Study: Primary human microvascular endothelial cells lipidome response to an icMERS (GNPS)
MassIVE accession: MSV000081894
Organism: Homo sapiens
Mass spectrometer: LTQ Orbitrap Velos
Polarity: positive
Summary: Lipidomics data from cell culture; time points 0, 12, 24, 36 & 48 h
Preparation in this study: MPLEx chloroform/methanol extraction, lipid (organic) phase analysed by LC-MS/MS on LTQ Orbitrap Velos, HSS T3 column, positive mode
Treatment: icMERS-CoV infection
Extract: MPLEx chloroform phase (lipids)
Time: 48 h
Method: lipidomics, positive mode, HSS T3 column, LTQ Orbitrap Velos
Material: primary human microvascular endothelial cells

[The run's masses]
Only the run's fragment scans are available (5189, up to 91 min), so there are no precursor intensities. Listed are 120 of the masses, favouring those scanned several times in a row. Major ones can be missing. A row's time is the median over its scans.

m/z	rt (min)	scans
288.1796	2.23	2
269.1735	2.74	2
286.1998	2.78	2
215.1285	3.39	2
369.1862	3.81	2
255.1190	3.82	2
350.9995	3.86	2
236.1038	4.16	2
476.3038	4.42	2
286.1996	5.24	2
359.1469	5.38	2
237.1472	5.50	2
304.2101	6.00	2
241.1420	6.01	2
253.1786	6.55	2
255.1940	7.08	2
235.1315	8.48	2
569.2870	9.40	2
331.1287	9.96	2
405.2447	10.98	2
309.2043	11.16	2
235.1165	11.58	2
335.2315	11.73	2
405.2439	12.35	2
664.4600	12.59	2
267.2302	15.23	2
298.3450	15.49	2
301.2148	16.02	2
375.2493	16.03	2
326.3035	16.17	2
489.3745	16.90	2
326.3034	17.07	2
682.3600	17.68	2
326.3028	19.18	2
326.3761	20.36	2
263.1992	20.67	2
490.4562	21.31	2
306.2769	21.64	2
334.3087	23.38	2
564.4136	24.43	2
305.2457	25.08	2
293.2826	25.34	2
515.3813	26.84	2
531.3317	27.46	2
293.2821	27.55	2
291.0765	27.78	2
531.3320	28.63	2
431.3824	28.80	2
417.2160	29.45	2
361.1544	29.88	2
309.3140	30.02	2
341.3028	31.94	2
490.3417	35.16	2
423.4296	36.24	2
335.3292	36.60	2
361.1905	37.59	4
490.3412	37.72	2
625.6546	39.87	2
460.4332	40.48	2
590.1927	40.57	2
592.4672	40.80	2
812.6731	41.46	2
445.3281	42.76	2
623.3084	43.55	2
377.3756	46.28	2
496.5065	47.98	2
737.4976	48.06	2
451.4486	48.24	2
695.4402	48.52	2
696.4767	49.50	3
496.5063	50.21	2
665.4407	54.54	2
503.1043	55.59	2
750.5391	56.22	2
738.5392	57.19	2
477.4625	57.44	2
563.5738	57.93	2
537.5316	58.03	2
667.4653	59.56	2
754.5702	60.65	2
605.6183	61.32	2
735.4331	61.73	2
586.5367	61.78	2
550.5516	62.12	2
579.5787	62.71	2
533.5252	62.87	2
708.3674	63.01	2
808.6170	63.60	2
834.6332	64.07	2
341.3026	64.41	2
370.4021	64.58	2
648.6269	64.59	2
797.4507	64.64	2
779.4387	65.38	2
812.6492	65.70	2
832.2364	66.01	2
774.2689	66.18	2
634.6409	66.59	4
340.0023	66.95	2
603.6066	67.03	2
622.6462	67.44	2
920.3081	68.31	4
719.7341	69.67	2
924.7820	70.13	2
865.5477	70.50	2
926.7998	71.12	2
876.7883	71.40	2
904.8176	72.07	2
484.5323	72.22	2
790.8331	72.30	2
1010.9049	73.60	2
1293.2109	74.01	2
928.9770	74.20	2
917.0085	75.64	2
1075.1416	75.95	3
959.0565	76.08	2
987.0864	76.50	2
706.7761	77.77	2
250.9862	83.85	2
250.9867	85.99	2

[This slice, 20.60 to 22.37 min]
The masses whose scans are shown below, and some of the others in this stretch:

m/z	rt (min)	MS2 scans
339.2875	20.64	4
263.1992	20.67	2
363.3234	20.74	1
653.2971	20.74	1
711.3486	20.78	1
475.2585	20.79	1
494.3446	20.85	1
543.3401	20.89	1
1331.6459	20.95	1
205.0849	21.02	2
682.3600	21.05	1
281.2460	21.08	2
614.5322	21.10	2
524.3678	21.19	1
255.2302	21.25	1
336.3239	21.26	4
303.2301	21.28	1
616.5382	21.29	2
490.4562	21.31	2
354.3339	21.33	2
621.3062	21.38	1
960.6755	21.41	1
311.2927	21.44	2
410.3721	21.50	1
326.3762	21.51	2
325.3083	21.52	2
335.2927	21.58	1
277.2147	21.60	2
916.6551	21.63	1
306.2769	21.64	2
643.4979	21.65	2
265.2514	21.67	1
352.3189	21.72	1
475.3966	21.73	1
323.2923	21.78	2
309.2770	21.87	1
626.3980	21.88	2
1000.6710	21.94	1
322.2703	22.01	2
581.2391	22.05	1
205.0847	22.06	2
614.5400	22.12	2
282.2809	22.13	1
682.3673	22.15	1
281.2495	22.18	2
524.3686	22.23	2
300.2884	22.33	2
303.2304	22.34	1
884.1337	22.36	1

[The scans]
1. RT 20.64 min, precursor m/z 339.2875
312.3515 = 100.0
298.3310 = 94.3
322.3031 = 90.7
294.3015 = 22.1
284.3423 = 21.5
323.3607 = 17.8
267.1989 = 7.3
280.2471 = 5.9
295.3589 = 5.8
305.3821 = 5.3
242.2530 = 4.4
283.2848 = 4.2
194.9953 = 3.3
Ion formula C21H39O3+; adduct and structure open. A better scan would help confirm this. Some main peaks are unassigned, so the spectrum may be mixed.

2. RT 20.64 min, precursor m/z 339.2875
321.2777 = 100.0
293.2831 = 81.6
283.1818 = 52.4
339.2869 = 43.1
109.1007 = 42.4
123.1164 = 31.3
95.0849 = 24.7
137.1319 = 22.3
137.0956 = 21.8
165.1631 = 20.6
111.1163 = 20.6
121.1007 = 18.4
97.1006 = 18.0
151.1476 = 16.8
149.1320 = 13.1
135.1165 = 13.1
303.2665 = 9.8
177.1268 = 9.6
Likely formula C21H38O3 ([M+H]+, ion C21H39O3+).
Peak formulas, by exact mass: 95.0849 C7H11+ | 97.1006 C7H13+ | 109.1007 C8H13+ | 111.1163 C8H15+ | 121.1007 C9H13+ | 123.1164 C9H15+ | 135.1165 C10H15+ | 137.0956 C9H13O+ | 137.1319 C10H17+ | 149.1320 C11H17+ | 151.1476 C11H19+ | 165.1631 C12H21+ | 177.1268 C12H17O+ | 293.2831 C20H37O+ (CH2O2 lost) | 303.2665 C21H35O+ (2 H2O lost) | 321.2777 C21H37O2+ (H2O lost) | 339.2869 C21H39O3+ precursor

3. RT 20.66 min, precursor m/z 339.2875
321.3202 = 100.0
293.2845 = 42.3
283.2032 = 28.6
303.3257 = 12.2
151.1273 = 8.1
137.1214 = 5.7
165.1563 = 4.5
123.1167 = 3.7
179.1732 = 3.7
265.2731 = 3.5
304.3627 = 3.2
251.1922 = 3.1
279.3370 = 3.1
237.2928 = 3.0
Ion formula C21H39O3+; adduct and structure open. A better scan would help confirm this. Some main peaks are unassigned, so the spectrum may be mixed.

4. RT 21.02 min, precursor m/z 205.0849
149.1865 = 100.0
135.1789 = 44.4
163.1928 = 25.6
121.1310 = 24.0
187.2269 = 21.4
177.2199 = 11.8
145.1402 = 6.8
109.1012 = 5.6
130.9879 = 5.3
Ion formula C12H13O3+; adduct and structure open. A better scan would help confirm this. Some main peaks are unassigned, so the spectrum may be mixed.

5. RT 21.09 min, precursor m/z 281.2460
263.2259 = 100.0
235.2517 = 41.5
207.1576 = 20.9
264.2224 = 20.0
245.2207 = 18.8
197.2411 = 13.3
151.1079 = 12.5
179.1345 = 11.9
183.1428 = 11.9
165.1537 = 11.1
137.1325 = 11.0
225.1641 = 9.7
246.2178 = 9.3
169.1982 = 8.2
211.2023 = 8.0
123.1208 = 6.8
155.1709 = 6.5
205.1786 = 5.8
Ion formula C18H33O2+; adduct and structure open. A better scan would help confirm this. Some main peaks are unassigned, so the spectrum may be mixed.

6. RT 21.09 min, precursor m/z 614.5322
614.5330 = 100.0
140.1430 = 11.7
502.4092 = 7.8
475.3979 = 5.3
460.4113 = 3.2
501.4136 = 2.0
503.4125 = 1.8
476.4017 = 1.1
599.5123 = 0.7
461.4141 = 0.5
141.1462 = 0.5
Tentative formulas, best first: C36H72NO6+ 0.86. If C36H72NO6+: peaks explained: 502.4092 C28H56NO6+, 501.4136 C29H57O6+, 475.3979 C27H55O6+. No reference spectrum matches.

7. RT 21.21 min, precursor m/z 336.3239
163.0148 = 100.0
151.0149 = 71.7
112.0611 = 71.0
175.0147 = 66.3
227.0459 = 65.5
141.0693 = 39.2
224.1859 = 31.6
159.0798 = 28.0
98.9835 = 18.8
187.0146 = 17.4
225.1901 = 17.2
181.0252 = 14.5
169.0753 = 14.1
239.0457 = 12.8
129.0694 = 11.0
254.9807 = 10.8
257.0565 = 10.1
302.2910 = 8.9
Ion formula probably C22H42NO+. A better scan would help confirm this. Some main peaks are unassigned, so the spectrum may be mixed.

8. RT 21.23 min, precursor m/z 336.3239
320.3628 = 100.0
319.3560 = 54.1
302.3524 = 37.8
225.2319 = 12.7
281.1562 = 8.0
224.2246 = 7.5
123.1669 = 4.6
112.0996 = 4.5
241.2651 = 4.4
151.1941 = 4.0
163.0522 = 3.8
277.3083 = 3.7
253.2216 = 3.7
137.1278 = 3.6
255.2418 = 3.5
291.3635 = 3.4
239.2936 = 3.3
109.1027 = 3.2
Ion formula C22H42NO+; adduct and structure open. A better scan would help confirm this. Some main peaks are unassigned, so the spectrum may be mixed.

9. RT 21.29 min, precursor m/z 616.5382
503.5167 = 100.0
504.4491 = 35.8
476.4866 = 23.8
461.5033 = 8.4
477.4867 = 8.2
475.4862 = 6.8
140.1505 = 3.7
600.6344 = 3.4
Tentative formulas, best first: C36H75NO4P+ 0.13. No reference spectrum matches.

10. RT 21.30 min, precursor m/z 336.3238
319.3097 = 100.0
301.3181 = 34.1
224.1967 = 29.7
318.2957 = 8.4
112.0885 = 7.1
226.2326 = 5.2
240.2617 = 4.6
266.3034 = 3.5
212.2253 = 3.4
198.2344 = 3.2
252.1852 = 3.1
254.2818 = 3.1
Ion formula C22H42NO+; adduct and structure open. A better scan would help confirm this. Some main peaks are unassigned, so the spectrum may be mixed.

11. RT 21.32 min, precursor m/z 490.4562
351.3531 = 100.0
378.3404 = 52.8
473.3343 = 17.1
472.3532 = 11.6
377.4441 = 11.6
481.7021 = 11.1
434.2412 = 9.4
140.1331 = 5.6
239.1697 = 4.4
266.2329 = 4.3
Ion formula C28H56N7+; adduct and structure open. A better scan would help confirm this. Some main peaks are unassigned, so the spectrum may be mixed.

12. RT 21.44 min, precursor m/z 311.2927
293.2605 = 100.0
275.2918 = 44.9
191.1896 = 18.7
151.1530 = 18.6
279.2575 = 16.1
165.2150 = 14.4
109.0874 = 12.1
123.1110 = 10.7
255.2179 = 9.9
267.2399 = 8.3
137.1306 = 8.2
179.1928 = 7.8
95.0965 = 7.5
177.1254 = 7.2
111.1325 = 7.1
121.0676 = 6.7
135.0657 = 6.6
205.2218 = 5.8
Ion formula probably C20H39O2+. Some main peaks are unassigned, so the spectrum may be mixed.

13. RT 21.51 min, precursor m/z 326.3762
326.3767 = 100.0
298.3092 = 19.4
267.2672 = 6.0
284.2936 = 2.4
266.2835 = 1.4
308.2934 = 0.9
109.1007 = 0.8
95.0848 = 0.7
Ion formula probably C22H48N+. A better scan would help confirm this.

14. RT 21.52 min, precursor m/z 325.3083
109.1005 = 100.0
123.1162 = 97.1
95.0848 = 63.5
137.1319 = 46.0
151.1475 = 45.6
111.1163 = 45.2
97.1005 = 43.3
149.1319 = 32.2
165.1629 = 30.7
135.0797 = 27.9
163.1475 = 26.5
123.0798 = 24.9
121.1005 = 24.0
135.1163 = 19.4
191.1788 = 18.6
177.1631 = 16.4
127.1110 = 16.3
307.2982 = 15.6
Likely formula C21H40O2 ([M+H]+, ion C21H41O2+).
Peak formulas, by exact mass: 95.0848 C7H11+ | 97.1005 C7H13+ | 109.1005 C8H13+ | 111.1163 C8H15+ | 121.1005 C9H13+ | 123.0798 C8H11O+ | 123.1162 C9H15+ | 127.1110 C8H15O+ | 135.1163 C10H15+ | 137.1319 C10H17+ | 149.1319 C11H17+ | 151.1475 C11H19+ | 163.1475 C12H19+ | 165.1629 C12H21+ | 177.1631 C13H21+ | 307.2982 C21H39O+ (H2O lost)

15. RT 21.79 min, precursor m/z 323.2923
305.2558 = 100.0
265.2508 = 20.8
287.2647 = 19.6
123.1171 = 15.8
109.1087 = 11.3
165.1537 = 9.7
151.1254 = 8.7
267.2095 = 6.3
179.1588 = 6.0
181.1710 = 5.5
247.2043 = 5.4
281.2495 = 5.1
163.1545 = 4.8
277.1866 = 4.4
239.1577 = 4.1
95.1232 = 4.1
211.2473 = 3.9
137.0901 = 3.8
Ion formula C21H39O2+; adduct and structure open. A better scan would help confirm this. Some main peaks are unassigned, so the spectrum may be mixed.

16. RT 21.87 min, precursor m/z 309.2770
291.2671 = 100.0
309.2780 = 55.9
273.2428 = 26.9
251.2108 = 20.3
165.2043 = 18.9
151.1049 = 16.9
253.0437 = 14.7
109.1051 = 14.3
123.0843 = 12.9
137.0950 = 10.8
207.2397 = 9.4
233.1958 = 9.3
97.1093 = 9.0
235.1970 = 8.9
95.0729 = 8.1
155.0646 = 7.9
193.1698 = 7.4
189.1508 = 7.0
Ion formula C20H37O2+; adduct and structure open.

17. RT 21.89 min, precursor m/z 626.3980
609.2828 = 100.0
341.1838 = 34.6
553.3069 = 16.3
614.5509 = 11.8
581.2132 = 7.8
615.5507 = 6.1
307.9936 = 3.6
Ion formula C37H56NO7+; adduct and structure open. A better scan would help confirm this. Some main peaks are unassigned, so the spectrum may be mixed.

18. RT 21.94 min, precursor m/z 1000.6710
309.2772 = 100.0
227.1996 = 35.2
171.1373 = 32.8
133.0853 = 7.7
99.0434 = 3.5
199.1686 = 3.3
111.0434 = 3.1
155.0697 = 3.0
Low-mass fragments fit 171.1373 C10H19O2+, 133.0853 C6H13O3+. Formula: undetermined. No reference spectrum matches.

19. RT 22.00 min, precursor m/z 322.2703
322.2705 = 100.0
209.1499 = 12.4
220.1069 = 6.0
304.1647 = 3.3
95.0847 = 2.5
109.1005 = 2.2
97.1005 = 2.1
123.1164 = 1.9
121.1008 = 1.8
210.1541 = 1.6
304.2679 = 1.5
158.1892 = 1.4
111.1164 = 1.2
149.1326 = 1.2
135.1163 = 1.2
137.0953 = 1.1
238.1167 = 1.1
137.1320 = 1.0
Low-mass fragments fit 158.1892 C10H24N+, 121.1008 C9H13+, 111.1164 C8H15+, 109.1005 C8H13+, 97.1005 C7H13+, 95.0847 C7H11+. Formula: undetermined. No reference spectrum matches.

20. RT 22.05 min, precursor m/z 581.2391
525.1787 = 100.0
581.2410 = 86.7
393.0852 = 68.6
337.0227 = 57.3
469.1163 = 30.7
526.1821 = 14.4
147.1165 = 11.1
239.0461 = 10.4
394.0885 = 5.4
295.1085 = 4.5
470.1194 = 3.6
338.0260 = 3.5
Losses from the precursor: C4H8 to 525.1787. Low-mass fragments fit 147.1165 C11H15+. Tentative formulas, best first: C23H42NaO15+ 0.25. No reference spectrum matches.

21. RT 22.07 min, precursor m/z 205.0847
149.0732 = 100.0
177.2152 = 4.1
Ion formula C12H13O3+; adduct and structure open. A better scan would help confirm this. Some main peaks are unassigned, so the spectrum may be mixed.

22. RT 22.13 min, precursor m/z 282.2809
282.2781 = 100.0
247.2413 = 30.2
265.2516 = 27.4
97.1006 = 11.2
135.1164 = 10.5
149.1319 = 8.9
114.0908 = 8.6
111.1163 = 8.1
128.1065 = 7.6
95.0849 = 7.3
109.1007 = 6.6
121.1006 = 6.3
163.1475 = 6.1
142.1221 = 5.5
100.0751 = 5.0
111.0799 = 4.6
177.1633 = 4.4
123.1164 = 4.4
Formula: undetermined. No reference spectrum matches.

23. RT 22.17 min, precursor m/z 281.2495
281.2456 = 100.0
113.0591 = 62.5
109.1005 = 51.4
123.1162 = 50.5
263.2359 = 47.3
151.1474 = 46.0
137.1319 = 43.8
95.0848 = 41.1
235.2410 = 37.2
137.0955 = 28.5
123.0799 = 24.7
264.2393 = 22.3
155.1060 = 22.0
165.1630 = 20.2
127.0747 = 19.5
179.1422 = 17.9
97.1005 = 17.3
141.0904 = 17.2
Formula: undetermined. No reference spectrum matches.

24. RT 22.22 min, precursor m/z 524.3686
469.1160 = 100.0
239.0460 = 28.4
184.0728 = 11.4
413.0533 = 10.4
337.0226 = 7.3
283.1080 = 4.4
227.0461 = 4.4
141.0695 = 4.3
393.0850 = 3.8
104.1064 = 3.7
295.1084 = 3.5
Ion formula C26H55NO7P+; adduct and structure open. Some main peaks are unassigned, so the spectrum may be mixed.

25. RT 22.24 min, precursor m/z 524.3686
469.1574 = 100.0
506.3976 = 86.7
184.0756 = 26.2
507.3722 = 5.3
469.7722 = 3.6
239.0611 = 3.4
Ion formula C26H55NO7P+; adduct and structure open. Some main peaks are unassigned, so the spectrum may be mixed.

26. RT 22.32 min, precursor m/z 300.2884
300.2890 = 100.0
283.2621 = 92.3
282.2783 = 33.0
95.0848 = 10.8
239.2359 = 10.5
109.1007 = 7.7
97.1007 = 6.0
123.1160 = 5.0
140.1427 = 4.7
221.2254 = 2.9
[M+H]+ of C18H37NO2; a weak lead is Palmitoylethanolamide, CCCCCCCCCCCCCCCC(=O)NCCO or something close to it.
Peak formulas, by exact mass: 95.0848 C7H11+ | 97.1007 C7H13+ | 109.1007 C8H13+ | 123.1160 C9H15+ | 140.1427 C9H18N+ | 239.2359 C16H31O+ (C2H7NO lost) | 282.2783 C18H36NO+ (H2O lost) | 283.2621 C18H35O2+ (NH3 lost) | 300.2890 C18H38NO2+ precursor

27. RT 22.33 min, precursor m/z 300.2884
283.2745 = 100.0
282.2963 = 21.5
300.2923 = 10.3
Ion formula C18H38NO2+; adduct and structure open. Some main peaks are unassigned, so the spectrum may be mixed.

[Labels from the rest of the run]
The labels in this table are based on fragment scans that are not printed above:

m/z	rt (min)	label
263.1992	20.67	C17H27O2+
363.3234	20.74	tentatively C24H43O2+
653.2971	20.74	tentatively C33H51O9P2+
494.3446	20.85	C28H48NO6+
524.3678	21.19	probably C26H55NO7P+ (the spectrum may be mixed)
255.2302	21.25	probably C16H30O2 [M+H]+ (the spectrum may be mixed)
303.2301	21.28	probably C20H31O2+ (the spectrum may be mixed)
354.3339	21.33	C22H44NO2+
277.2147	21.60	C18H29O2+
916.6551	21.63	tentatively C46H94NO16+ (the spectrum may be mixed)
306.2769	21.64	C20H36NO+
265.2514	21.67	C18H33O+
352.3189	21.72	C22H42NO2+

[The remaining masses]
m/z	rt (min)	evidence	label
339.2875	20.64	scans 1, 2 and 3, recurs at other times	probably C21H38O3 [M+H]+ (perhaps background, or a peak's tail)
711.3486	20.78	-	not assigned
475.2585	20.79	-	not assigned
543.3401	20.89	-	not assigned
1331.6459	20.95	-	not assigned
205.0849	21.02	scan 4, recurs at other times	probably C12H13O3+ (the spectrum may be mixed) (perhaps background, or a peak's tail)
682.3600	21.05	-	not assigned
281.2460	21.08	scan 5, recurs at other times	probably C18H33O2+ (the spectrum may be mixed) (perhaps background, or a peak's tail)
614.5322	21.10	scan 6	not assigned
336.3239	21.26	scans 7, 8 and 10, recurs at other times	tentatively C22H42NO+ (the spectrum may be mixed) (perhaps background, or a peak's tail)
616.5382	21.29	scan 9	not assigned
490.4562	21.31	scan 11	probably C28H56N7+ (the spectrum may be mixed)
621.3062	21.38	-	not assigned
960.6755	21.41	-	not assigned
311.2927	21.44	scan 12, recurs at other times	tentatively C20H39O2+ (the spectrum may be mixed) (perhaps background, or a peak's tail)
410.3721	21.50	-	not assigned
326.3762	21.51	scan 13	tentatively C22H48N+
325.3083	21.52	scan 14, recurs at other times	probably C21H40O2 [M+H]+ (perhaps background, or a peak's tail)
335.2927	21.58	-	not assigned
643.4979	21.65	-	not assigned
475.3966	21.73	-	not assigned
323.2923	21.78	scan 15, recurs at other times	probably C21H39O2+ (the spectrum may be mixed) (perhaps background, or a peak's tail)
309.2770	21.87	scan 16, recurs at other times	probably C20H37O2+ (perhaps background, or a peak's tail)
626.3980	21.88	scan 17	probably C37H56NO7+ (the spectrum may be mixed)
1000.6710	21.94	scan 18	not assigned
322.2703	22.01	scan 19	not assigned
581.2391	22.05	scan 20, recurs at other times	not assigned (perhaps background, or a peak's tail)
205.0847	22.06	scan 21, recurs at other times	probably C12H13O3+ (the spectrum may be mixed) (perhaps background, or a peak's tail)
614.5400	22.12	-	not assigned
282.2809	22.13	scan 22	not assigned
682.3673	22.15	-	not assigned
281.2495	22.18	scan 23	not assigned
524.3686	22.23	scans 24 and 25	probably C26H55NO7P+ (the spectrum may be mixed)
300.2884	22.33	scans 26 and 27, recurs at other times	tentatively Palmitoylethanolamide or an isomer, C18H37NO2 [M+H]+ (perhaps background, or a peak's tail)
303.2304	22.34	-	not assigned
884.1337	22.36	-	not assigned